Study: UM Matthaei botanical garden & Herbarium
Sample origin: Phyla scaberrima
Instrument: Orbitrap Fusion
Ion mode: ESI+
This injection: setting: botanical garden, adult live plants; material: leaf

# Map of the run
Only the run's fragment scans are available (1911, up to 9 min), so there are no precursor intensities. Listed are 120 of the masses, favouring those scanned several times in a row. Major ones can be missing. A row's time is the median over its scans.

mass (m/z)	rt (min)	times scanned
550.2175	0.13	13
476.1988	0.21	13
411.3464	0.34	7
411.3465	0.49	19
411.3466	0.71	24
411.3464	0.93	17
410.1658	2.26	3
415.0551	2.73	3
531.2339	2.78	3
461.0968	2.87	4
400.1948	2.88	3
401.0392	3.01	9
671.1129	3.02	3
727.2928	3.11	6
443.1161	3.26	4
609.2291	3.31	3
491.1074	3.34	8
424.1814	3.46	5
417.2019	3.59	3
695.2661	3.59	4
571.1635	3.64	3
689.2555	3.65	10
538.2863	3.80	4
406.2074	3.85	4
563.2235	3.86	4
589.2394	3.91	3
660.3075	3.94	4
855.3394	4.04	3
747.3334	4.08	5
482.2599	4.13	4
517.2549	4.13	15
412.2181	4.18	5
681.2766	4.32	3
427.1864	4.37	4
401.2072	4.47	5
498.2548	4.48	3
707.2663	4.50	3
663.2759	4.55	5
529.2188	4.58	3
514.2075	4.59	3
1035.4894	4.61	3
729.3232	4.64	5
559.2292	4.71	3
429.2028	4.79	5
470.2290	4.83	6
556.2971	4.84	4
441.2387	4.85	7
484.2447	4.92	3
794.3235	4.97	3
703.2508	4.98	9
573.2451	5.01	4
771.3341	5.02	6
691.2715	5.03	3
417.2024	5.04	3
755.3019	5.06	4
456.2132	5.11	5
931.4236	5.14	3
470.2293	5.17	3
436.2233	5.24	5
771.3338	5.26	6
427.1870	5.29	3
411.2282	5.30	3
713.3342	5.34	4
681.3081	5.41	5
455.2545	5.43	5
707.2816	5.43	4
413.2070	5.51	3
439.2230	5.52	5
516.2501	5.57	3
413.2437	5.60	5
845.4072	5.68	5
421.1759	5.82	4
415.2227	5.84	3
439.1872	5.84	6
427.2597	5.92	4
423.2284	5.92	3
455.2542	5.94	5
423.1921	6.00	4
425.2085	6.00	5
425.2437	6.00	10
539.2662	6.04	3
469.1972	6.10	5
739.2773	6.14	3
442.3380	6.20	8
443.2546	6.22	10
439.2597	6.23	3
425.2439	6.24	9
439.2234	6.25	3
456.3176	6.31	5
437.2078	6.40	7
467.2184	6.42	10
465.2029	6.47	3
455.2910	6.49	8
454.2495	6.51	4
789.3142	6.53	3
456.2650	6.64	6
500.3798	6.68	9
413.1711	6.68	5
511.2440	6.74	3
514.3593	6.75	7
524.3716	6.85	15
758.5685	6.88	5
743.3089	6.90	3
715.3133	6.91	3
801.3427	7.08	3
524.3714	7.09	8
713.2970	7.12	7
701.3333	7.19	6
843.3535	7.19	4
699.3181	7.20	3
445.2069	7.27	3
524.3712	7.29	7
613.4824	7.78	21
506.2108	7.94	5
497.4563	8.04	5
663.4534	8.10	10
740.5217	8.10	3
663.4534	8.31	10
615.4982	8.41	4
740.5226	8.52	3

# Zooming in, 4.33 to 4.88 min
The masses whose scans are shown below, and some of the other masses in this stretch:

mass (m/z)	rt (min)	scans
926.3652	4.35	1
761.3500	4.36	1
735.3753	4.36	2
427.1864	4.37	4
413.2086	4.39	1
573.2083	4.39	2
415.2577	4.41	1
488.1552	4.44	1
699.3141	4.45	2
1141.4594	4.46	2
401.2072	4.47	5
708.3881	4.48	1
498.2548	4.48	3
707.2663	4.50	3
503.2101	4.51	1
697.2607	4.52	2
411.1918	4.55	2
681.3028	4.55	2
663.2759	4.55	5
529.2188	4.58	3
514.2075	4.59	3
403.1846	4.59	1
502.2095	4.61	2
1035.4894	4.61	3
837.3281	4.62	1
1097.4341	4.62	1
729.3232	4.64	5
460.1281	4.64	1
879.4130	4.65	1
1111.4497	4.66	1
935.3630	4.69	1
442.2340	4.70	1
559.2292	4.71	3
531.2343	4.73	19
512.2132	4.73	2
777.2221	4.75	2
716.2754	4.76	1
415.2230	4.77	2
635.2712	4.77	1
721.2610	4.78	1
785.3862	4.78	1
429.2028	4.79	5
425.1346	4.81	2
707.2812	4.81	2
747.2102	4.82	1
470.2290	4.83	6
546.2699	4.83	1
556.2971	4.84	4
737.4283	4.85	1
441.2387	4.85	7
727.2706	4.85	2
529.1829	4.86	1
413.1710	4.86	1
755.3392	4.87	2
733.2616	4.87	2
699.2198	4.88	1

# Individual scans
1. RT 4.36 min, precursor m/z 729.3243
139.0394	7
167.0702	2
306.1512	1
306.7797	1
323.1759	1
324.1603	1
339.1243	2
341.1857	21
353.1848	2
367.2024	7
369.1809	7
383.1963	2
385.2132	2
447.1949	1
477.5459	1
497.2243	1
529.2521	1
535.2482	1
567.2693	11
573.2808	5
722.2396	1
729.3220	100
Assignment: Ion formula probably C37H49N2O13+.
Fragment ions:
  729.3220: precursor
  573.2808: C30H41N2O9+
  567.2693: C31H39N2O8+
  535.2482: C35H35O5+
  497.2243: C21H37O13+
  385.2132: C22H29N2O4+
  383.1963: C22H27N2O4+
  369.1809: C21H25N2O4+
  367.2024: C22H27N2O3+
  341.1857: C20H25N2O3+
  324.1603: C20H22NO3+
  323.1759: C20H23N2O2+
  167.0702: C9H11O3+
  139.0394: C7H7O3+

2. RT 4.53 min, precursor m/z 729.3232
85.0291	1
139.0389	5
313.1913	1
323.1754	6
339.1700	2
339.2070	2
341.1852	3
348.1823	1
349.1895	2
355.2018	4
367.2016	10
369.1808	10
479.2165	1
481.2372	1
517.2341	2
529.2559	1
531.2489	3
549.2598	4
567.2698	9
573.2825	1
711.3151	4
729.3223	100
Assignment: C37H49N2O13+; most likely C37H48N2O13 as [M+H]+. No structure assigned.
Fragment ions:
  729.3223: precursor
  573.2825: C30H41N2O9+
  567.2698: C31H39N2O8+
  549.2598: C31H37N2O7+
  531.2489: C31H35N2O6+
  529.2559: C28H37N2O8+
  517.2341: C30H33N2O6+
  369.1808: C21H25N2O4+
  367.2016: C22H27N2O3+
  355.2018: C21H27N2O3+
  349.1895: C19H27NO5+•
  341.1852: C20H25N2O3+
  339.2070: C21H27N2O2+
  339.1700: C20H23N2O3+
  323.1754: C20H23N2O2+
  313.1913: C19H25N2O2+
  139.0389: C7H7O3+
  85.0291: C4H5O2+

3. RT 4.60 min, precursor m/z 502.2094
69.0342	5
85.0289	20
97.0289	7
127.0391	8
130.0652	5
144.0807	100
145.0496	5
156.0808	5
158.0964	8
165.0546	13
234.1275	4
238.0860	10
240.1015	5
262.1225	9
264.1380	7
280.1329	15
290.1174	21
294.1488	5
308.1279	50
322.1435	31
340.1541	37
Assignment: Fragments with one fitting formula: 158.0964 C11H12N+, 145.0496 C6H9O4+, 144.0807 C10H10N+, 127.0391 C6H7O3+, 97.0289 C5H5O2+, 85.0289 C4H5O2+. Formula: undetermined. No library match.

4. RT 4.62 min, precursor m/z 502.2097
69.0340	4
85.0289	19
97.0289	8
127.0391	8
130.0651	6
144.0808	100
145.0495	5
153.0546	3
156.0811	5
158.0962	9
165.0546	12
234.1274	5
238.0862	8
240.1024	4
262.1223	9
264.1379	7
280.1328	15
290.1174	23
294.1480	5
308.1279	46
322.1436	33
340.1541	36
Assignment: Fragments with one fitting formula: 158.0962 C11H12N+, 156.0811 C11H10N+, 145.0495 C6H9O4+, 144.0808 C10H10N+, 130.0651 C9H8N+, 127.0391 C6H7O3+, 97.0289 C5H5O2+, 85.0289 C4H5O2+. Formula: undetermined. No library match.

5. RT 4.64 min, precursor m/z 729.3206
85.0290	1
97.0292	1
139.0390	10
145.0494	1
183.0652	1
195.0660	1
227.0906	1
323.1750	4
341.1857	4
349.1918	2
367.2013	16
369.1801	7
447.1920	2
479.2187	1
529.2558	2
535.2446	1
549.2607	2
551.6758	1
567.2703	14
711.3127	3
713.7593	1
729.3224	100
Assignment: C37H49N2O13+; most likely C37H48N2O13 as [M+H]+. No structure assigned.
Fragment ions:
  729.3224: precursor
  711.3127: C37H47N2O12+
  567.2703: C31H39N2O8+
  549.2607: C31H37N2O7+
  535.2446: C30H35N2O7+
  529.2558: C28H37N2O8+
  479.2187: C27H31N2O6+
  447.1920: C26H27N2O5+
  369.1801: C21H25N2O4+
  367.2013: C22H27N2O3+
  349.1918: C22H25N2O2+
  341.1857: C20H25N2O3+
  323.1750: C20H23N2O2+
  227.0906: C11H15O5+
  195.0660: C10H11O4+
  183.0652: C9H11O4+
  145.0494: C6H9O4+
  139.0390: C7H7O3+
  97.0292: C5H5O2+
  85.0290: C4H5O2+

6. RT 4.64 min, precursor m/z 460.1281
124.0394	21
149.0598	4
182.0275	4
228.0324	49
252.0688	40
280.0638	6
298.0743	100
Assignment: C19H26NO10S+; most likely C19H25NO10S as [M+H]+. No structure assigned. Likely class: Carboxylic acids and derivatives.
Possible structures for C19H25NO10S [M+H]+ (probability):
  C=CC1C(OC2OC(CO)C(O)C(O)C2O)OC=C2C(=O)N3C(CC21)SCC3C(=O)O (in silico) (0.22)
  something else (0.78)
Fragment ions:
  298.0743: C13H16NO5S+
  280.0638: C13H14NO4S+
  252.0688: C12H14NO3S+
  228.0324: C9H10NO4S+
  124.0394: C6H6NO2+

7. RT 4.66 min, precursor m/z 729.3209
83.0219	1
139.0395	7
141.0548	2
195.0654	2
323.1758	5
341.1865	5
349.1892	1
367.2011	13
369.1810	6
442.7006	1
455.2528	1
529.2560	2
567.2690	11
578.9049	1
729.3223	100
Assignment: C37H49N2O13+; most likely C37H48N2O13 as [M+H]+. No structure assigned.
Fragment ions:
  729.3223: precursor
  567.2690: C31H39N2O8+
  529.2560: C28H37N2O8+
  369.1810: C21H25N2O4+
  367.2011: C22H27N2O3+
  349.1892: C19H27NO5+•
  341.1865: C20H25N2O3+
  323.1758: C20H23N2O2+
  195.0654: C10H11O4+
  141.0548: C7H9O3+
  139.0395: C7H7O3+

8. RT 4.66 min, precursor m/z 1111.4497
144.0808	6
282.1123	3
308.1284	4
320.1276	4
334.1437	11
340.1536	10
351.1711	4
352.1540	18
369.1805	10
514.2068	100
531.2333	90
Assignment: Ion formula probably C58H72NaO20+. This ion alone may not settle the call.

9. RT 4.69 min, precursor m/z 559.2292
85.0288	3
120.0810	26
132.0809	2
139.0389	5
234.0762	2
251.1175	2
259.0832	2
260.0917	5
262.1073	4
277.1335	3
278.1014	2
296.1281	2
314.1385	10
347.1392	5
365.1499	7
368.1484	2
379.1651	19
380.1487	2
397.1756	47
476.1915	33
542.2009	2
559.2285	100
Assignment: C28H35N2O10+; most likely C28H34N2O10 as [M+H]+. No structure assigned.
Fragment ions:
  559.2285: precursor
  542.2009: C28H32NO10+
  476.1915: C24H30NO9+
  397.1756: C22H25N2O5+
  380.1487: C22H22NO5+
  379.1651: C22H23N2O4+
  365.1499: C21H21N2O4+
  347.1392: C21H19N2O3+
  314.1385: C18H20NO4+
  277.1335: C18H17N2O+
  262.1073: C14H16NO4+
  260.0917: C14H14NO4+
  251.1175: C16H15N2O+
  139.0389: C7H7O3+
  132.0809: C9H10N+
  120.0810: C8H10N+
  85.0288: C4H5O2+

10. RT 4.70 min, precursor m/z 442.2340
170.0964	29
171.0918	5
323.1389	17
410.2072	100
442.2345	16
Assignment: C24H32N3O5+; most likely C24H31N3O5 as [M+H]+. No structure assigned.
Fragment ions:
  442.2345: precursor
  410.2072: C23H28N3O4+
  323.1389: C19H19N2O3+
  171.0918: C11H11N2+
  170.0964: C12H12N+

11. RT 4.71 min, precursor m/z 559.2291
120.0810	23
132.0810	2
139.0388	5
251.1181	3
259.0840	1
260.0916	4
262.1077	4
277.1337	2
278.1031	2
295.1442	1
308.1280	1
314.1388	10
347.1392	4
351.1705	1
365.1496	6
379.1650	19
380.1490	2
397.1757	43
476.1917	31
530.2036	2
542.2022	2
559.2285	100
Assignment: C28H35N2O10+; most likely C28H34N2O10 as [M+H]+. No structure assigned.
Fragment ions:
  559.2285: precursor
  542.2022: C28H32NO10+
  476.1917: C24H30NO9+
  397.1757: C22H25N2O5+
  379.1650: C22H23N2O4+
  365.1496: C21H21N2O4+
  347.1392: C21H19N2O3+
  314.1388: C18H20NO4+
  278.1031: C14H16NO5+
  277.1337: C18H17N2O+
  262.1077: C14H16NO4+
  260.0916: C14H14NO4+
  251.1181: C16H15N2O+
  139.0388: C7H7O3+
  120.0810: C8H10N+

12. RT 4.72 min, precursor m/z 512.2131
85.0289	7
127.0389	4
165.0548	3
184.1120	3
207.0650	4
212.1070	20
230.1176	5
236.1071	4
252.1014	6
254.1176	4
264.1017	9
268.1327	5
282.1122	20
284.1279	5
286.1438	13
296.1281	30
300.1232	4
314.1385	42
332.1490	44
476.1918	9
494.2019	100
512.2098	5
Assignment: C24H34NO11+; most likely C24H33NO11 as [M+H]+. No structure assigned.
Fragment ions:
  512.2098: precursor
  494.2019: C24H32NO10+
  476.1918: C24H30NO9+
  332.1490: C18H22NO5+
  314.1385: C18H20NO4+
  300.1232: C17H18NO4+
  286.1438: C17H20NO3+
  284.1279: C17H18NO3+
  268.1327: C17H18NO2+
  264.1017: C17H14NO2+
  254.1176: C16H16NO2+
  252.1014: C16H14NO2+
  230.1176: C14H16NO2+
  212.1070: C14H14NO+
  207.0650: C11H11O4+
  85.0289: C4H5O2+

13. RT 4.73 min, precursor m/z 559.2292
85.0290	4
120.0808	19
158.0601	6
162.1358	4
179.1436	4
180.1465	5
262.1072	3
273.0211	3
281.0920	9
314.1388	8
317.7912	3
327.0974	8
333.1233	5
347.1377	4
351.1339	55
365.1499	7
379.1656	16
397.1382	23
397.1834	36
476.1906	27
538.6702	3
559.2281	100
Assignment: C28H35N2O10+; most likely C28H34N2O10 as [M+H]+. No structure assigned. This scan alone may not settle the call.
Fragment ions:
  559.2281: precursor
  476.1906: C24H30NO9+
  379.1656: C22H23N2O4+
  365.1499: C21H21N2O4+
  351.1339: C20H19N2O4+
  333.1233: C20H17N2O3+
  327.0974: C17H15N2O5+
  314.1388: C18H20NO4+
  281.0920: C16H13N2O3+
  262.1072: C14H16NO4+
  179.1436: C12H19O+
  158.0601: C10H8NO+
  120.0808: C8H10N+
  85.0290: C4H5O2+

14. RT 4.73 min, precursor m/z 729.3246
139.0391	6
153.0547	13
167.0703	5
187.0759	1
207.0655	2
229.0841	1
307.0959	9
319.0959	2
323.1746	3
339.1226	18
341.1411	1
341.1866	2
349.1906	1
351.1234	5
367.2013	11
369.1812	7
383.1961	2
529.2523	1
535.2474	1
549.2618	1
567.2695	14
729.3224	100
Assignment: Ion formula probably C37H49N2O13+. This scan alone may not settle the call.
Fragment ions:
  729.3224: precursor
  567.2695: C31H39N2O8+
  535.2474: C35H35O5+
  383.1961: C22H27N2O4+
  369.1812: C21H25N2O4+
  367.2013: C22H27N2O3+
  351.1234: C21H19O5+
  349.1906: C22H25N2O2+
  341.1866: C20H25N2O3+
  339.1226: C20H19O5+
  323.1746: C20H23N2O2+
  319.0959: C20H15O4+
  307.0959: C19H15O4+
  207.0655: C11H11O4+
  187.0759: C12H11O2+
  167.0703: C9H11O3+
  153.0547: C8H9O3+
  139.0391: C7H7O3+

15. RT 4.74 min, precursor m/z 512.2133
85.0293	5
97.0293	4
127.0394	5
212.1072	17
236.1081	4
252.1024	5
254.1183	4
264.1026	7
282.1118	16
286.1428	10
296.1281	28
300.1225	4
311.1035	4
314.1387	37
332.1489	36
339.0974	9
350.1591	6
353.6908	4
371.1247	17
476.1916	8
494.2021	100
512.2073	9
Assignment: C24H34NO11+; most likely C24H33NO11 as [M+H]+. No structure assigned.
Fragment ions:
  512.2073: precursor
  494.2021: C24H32NO10+
  476.1916: C24H30NO9+
  350.1591: C18H24NO6+
  332.1489: C18H22NO5+
  314.1387: C18H20NO4+
  264.1026: C17H14NO2+
  254.1183: C16H16NO2+
  252.1024: C16H14NO2+
  212.1072: C14H14NO+
  127.0394: C6H7O3+
  85.0293: C4H5O2+

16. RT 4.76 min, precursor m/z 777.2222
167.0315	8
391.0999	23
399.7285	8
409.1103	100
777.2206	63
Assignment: 3',6-Disinapoylsucrose, COc1cc(C=CC(=O)OCC2OC(OC3(CO)OC(CO)C(O)C3OC(=O)C=Cc3cc(OC)c(O)c(OC)c3)C(O)C(O)C2O)cc(OC)c1O or a close isomer (C34H42O19, [M+Na]+). Likely class: Cinnamic acids and derivatives.
Possible structures for C34H42O19 [M+Na]+ (probability):
  3',6-Disinapoylsucrose, COc1cc(C=CC(=O)OCC2OC(OC3(CO)OC(CO)C(O)C3OC(=O)C=Cc3cc(OC)c(O)c(OC)c3)C(O)C(O)C2O)cc(OC)c1O (0.12)
  COc1cc(C=CC(=O)OC2C(OC3(CO)OC(CO)C(O)C3OC(=O)C=Cc3cc(OC)c(O)c(OC)c3)OC(CO)C(O)C2O)cc(OC)c1O (0.09)
  Sibiricose A4, COc1cc(C=CC(=O)OC2C(CO)OC(OC3(CO)OC(CO)C(O)C3OC(=O)C=Cc3cc(OC)c(O)c(OC)c3)C(O)C2O)cc(OC)c1O (0.08)
  COc1cc(C=CC(=O)OCC2OC(CO)(OC3OC(CO)C(O)C(OC(=O)C=Cc4cc(OC)c(O)c(OC)c4)C3O)C(O)C2O)cc(OC)c1O (0.05)
  COc1cc(C=CC(=O)OCC2OC(OC3(CO)OC(COC(=O)C=Cc4cc(OC)c(O)c(OC)c4)C(O)C3O)C(O)C(O)C2O)cc(OC)c1O (0.04)
  something else (0.62)
Fragment ions:
  777.2206: precursor
  409.1103: C17H22NaO10+
  391.0999: C17H20NaO9+
  167.0315: C6H8NaO4+

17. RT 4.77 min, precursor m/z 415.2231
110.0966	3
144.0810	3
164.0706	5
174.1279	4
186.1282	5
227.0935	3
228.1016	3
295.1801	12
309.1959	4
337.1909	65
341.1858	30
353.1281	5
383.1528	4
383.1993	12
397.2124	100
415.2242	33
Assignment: C23H31N2O5+; most likely C23H30N2O5 as [M+H]+. No structure assigned.
Possible structures for C23H30N2O5 [M+H]+ (probability):
  19(S)-Hydroxyconopharyngine, COC(=O)C12CC3CC(C(C)O)C1N(CCc1c2[nH]c2cc(OC)c(OC)cc12)C3 (0.17)
  3-hydroxy-conopharyngine, CCC1CC2CC3(C(=O)OC)c4[nH]c5cc(OC)c(OC)cc5c4CCN(C2O)C13 (0.03)
  something else (0.80)
Fragment ions:
  415.2242: precursor
  397.2124: C23H29N2O4+
  341.1858: C20H25N2O3+
  337.1909: C21H25N2O2+
  295.1801: C19H23N2O+
  186.1282: C13H16N+
  164.0706: C9H10NO2+

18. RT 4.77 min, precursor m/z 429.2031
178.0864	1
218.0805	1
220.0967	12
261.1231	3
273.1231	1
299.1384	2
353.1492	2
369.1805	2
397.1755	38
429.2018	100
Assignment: Composition C23H29N2O6+; not identified further. Likely class: Indoles and derivatives.
Fragment ions:
  429.2018: precursor
  397.1755: C22H25N2O5+
  369.1805: C21H25N2O4+
  353.1492: C20H21N2O4+
  299.1384: C17H19N2O3+
  261.1231: C14H17N2O3+
  220.0967: C12H14NO3+

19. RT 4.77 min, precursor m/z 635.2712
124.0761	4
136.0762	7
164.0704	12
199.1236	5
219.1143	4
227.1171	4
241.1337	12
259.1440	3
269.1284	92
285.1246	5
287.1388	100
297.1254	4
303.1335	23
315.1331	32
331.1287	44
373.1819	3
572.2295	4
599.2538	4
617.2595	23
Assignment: C33H39N4O9+; most likely C33H38N4O9 as [M+H]+. No structure assigned. Likely class: Tetrapyrroles and derivatives.
Fragment ions:
  617.2595: C33H37N4O8+
  331.1287: C17H19N2O5+
  315.1331: C17H19N2O4+
  303.1335: C16H19N2O4+
  287.1388: C16H19N2O3+
  269.1284: C16H17N2O2+
  241.1337: C15H17N2O+
  227.1171: C14H15N2O+
  199.1236: C13H15N2+
  164.0704: C9H10NO2+
  136.0762: C8H10NO+
  124.0761: C7H10NO+

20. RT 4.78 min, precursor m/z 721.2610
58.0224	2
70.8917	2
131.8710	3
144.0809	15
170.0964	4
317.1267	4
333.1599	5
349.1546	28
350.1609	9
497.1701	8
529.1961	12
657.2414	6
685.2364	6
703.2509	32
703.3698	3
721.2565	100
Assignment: Neutral losses: H2O to 703.2509. Fragments with one fitting formula: 170.0964 C12H12N+, 144.0809 C10H10N+. Candidate ion formulas, none certain: C34H41F3N4O8P+, score 0.39; C34H42FN2O14+, score 0.39; C37H41N2O13+, score 0.21. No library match.

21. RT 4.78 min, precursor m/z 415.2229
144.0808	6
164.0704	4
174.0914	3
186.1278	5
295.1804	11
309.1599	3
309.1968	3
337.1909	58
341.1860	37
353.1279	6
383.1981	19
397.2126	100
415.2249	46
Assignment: C23H31N2O5+; most likely C23H30N2O5 as [M+H]+. No structure assigned.
Possible structures for C23H30N2O5 [M+H]+ (probability):
  19(S)-Hydroxyconopharyngine, COC(=O)C12CC3CC(C(C)O)C1N(CCc1c2[nH]c2cc(OC)c(OC)cc12)C3 (0.17)
  3-hydroxy-conopharyngine, CCC1CC2CC3(C(=O)OC)c4[nH]c5cc(OC)c(OC)cc5c4CCN(C2O)C13 (0.03)
  something else (0.80)
Fragment ions:
  415.2249: precursor
  397.2126: C23H29N2O4+
  341.1860: C20H25N2O3+
  337.1909: C21H25N2O2+
  295.1804: C19H23N2O+
  186.1278: C13H16N+
  164.0704: C9H10NO2+
  144.0808: C10H10N+

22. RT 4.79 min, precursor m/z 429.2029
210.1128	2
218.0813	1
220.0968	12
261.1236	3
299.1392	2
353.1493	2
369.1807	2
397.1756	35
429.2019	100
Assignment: Composition C23H29N2O6+; not identified further. Likely class: Indoles and derivatives.
Fragment ions:
  429.2019: precursor
  397.1756: C22H25N2O5+
  369.1807: C21H25N2O4+
  353.1493: C20H21N2O4+
  299.1392: C17H19N2O3+
  261.1236: C14H17N2O3+
  220.0968: C12H14NO3+
  218.0813: C12H12NO3+
  210.1128: C11H16NO3+

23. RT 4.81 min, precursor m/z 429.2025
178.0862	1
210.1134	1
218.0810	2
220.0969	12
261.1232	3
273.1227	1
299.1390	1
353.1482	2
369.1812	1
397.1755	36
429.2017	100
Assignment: Composition C23H29N2O6+; not identified further. Likely class: Indoles and derivatives.
Fragment ions:
  429.2017: precursor
  397.1755: C22H25N2O5+
  369.1812: C21H25N2O4+
  299.1390: C17H19N2O3+
  261.1232: C14H17N2O3+
  220.0969: C12H14NO3+
  218.0810: C12H12NO3+

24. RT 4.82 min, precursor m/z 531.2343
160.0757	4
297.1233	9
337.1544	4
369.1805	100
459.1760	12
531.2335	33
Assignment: C27H35N2O9+; most likely C27H34N2O9 as [M+H]+. No structure assigned.
Possible structures for C27H34N2O9 [M+H]+ (probability):
  Glabratine, C=CC(CO)C1CC2c3[nH]c4cccc(OC5OC(CO)C(O)C(O)C5O)c4c3CCN2C=C1C(=O)OC (0.34)
  something else (0.66)
Fragment ions:
  531.2335: precursor
  459.1760: C23H27N2O8+
  369.1805: C21H25N2O4+
  297.1233: C17H17N2O3+

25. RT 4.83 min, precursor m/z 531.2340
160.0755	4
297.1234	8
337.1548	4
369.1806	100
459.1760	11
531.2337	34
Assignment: C27H35N2O9+; most likely C27H34N2O9 as [M+H]+. No structure assigned.
Possible structures for C27H34N2O9 [M+H]+ (probability):
  Glabratine, C=CC(CO)C1CC2c3[nH]c4cccc(OC5OC(CO)C(O)C(O)C5O)c4c3CCN2C=C1C(=O)OC (0.34)
  something else (0.66)
Fragment ions:
  531.2337: precursor
  459.1760: C23H27N2O8+
  369.1806: C21H25N2O4+
  297.1234: C17H17N2O3+

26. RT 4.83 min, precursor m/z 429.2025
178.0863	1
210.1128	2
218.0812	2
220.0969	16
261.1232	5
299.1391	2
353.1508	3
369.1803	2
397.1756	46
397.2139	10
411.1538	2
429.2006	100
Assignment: Composition C23H29N2O6+; not identified further. Likely class: Indoles and derivatives.
Fragment ions:
  429.2006: precursor
  397.1756: C22H25N2O5+
  369.1803: C21H25N2O4+
  353.1508: C20H21N2O4+
  261.1232: C14H17N2O3+
  220.0969: C12H14NO3+
  218.0812: C12H12NO3+

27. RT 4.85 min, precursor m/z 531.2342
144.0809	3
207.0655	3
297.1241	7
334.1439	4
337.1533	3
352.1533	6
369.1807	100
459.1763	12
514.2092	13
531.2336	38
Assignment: C27H35N2O9+; most likely C27H34N2O9 as [M+H]+. No structure assigned.
Possible structures for C27H34N2O9 [M+H]+ (probability):
  Glabratine, C=CC(CO)C1CC2c3[nH]c4cccc(OC5OC(CO)C(O)C(O)C5O)c4c3CCN2C=C1C(=O)OC (0.34)
  something else (0.66)
Fragment ions:
  531.2336: precursor
  459.1763: C23H27N2O8+
  369.1807: C21H25N2O4+
  334.1439: C21H20NO3+
  297.1241: C17H17N2O3+

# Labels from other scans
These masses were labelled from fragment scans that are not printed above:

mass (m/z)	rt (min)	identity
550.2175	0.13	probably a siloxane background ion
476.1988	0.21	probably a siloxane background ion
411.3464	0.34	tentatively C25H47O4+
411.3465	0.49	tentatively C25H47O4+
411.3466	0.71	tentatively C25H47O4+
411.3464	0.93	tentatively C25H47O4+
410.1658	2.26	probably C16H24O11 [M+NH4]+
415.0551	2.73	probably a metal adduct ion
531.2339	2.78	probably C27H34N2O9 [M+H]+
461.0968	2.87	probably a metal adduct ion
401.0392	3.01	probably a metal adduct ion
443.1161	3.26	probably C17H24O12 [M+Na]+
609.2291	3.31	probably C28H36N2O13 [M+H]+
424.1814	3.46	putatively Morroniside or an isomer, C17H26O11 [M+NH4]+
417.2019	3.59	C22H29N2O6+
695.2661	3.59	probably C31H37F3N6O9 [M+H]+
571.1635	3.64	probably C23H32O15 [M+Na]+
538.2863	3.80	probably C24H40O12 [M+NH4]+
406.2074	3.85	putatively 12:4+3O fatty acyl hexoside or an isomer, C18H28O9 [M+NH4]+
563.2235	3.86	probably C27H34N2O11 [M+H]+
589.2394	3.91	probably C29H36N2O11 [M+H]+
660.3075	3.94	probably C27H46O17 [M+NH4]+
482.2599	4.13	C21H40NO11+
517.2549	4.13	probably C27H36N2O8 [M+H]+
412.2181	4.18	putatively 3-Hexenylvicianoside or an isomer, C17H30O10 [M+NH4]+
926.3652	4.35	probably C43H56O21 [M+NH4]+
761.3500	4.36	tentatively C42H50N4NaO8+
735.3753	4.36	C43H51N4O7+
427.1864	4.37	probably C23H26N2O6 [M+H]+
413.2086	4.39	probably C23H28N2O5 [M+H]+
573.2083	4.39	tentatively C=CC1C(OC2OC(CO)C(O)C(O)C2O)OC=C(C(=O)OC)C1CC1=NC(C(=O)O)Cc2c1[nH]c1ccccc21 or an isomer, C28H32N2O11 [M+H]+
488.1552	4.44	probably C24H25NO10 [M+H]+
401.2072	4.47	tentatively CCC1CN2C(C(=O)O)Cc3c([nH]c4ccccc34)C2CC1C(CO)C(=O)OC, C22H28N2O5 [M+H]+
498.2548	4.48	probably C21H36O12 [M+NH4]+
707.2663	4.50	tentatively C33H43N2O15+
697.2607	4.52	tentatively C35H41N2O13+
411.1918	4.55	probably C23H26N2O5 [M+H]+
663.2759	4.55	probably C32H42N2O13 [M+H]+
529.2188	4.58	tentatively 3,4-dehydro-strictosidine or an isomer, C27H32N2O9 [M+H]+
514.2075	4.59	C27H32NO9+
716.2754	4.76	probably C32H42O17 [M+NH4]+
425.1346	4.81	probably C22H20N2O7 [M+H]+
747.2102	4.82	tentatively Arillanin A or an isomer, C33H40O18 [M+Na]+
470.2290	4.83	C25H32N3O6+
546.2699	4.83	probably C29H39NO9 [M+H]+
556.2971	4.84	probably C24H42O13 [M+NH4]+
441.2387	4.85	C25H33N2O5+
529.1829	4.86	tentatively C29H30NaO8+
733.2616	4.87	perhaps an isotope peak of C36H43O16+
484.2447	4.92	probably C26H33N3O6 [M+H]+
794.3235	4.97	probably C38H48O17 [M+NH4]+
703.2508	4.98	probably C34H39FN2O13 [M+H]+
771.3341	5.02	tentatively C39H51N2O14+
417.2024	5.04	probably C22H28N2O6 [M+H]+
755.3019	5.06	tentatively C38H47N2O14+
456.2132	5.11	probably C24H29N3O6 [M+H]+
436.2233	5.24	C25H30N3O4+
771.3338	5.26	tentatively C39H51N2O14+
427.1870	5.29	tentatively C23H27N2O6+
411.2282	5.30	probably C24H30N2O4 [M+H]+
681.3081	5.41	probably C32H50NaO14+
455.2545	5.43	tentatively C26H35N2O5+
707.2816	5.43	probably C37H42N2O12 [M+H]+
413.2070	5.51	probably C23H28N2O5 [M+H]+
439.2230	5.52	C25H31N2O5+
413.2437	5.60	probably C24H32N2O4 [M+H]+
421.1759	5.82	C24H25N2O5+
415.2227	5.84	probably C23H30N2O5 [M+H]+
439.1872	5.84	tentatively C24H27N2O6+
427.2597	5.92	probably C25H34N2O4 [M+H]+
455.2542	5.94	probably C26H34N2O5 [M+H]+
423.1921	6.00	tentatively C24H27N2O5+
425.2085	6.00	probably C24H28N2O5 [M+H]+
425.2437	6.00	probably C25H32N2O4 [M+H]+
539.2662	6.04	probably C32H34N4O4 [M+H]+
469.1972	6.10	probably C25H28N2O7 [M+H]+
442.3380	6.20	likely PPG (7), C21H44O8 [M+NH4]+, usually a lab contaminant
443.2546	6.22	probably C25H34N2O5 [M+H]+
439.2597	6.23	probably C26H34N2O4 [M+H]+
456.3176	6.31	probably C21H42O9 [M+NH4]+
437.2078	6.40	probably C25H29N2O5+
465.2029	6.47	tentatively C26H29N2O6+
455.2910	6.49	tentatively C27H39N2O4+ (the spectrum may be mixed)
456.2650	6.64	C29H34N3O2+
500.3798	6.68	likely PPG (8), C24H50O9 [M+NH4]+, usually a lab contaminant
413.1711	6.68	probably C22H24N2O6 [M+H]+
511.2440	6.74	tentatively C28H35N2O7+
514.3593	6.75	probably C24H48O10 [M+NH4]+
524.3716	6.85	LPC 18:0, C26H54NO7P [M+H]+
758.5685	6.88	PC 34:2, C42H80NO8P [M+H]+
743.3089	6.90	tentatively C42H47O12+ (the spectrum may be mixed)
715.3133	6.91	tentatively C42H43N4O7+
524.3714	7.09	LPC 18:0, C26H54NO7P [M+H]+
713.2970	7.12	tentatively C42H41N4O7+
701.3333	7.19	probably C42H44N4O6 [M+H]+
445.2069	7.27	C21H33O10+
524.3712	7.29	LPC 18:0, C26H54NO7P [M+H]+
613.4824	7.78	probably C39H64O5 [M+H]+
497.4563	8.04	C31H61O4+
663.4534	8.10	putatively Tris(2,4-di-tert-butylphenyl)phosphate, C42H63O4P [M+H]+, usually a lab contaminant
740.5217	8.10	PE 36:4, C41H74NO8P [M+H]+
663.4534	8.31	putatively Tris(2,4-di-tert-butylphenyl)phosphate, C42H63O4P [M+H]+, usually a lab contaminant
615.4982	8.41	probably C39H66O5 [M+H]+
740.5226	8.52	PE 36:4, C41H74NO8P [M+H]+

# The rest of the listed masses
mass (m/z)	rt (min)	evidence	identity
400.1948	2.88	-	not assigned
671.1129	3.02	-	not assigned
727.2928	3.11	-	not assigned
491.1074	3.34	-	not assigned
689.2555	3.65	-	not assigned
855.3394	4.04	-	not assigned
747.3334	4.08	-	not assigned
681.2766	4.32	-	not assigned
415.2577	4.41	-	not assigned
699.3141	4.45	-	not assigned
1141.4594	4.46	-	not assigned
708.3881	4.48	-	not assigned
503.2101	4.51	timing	probably [M+Na]+ of the molecule that gives 498.2548 (C21H36O12)
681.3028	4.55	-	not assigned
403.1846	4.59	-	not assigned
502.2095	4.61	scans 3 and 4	not assigned
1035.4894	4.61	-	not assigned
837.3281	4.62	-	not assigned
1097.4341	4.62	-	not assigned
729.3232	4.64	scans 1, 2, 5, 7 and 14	probably C37H48N2O13 [M+H]+
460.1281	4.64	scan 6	probably C19H25NO10S [M+H]+
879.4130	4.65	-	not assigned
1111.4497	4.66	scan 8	tentatively C58H72NaO20+
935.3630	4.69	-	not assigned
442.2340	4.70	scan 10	probably C24H31N3O5 [M+H]+
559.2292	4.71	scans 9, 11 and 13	probably C28H34N2O10 [M+H]+
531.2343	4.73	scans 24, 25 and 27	probably C27H34N2O9 [M+H]+
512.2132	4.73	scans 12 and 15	probably C24H33NO11 [M+H]+
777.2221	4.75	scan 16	3',6-Disinapoylsucrose or an isomer, C34H42O19 [M+Na]+
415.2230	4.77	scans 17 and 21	probably C23H30N2O5 [M+H]+
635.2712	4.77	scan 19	probably C33H38N4O9 [M+H]+
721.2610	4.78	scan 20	not assigned
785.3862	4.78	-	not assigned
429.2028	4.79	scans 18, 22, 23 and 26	C23H29N2O6+
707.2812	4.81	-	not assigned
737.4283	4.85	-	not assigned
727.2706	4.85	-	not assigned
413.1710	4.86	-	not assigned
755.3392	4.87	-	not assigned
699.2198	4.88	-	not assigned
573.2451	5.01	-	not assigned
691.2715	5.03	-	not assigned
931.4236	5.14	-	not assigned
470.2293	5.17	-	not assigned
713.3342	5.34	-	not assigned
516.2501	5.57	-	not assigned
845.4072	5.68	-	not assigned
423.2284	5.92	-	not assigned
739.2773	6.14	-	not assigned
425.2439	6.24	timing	probably [M+H-H2O]+ of the molecule that gives 443.2546 (C25H34N2O5)
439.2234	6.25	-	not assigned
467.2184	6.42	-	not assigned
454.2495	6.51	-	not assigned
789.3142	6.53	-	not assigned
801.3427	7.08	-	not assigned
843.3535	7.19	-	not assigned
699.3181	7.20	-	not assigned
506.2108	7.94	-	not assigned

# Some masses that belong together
- At 4.48 min, 2 masses probably come from one molecule, C21H36O12: 498.2548 [M+NH4]+ and 503.2101 [M+Na]+.
- At 6.22 min, 2 masses probably come from one molecule, C25H34N2O5: 443.2546 [M+H]+ and 425.2439 [M+H-H2O]+.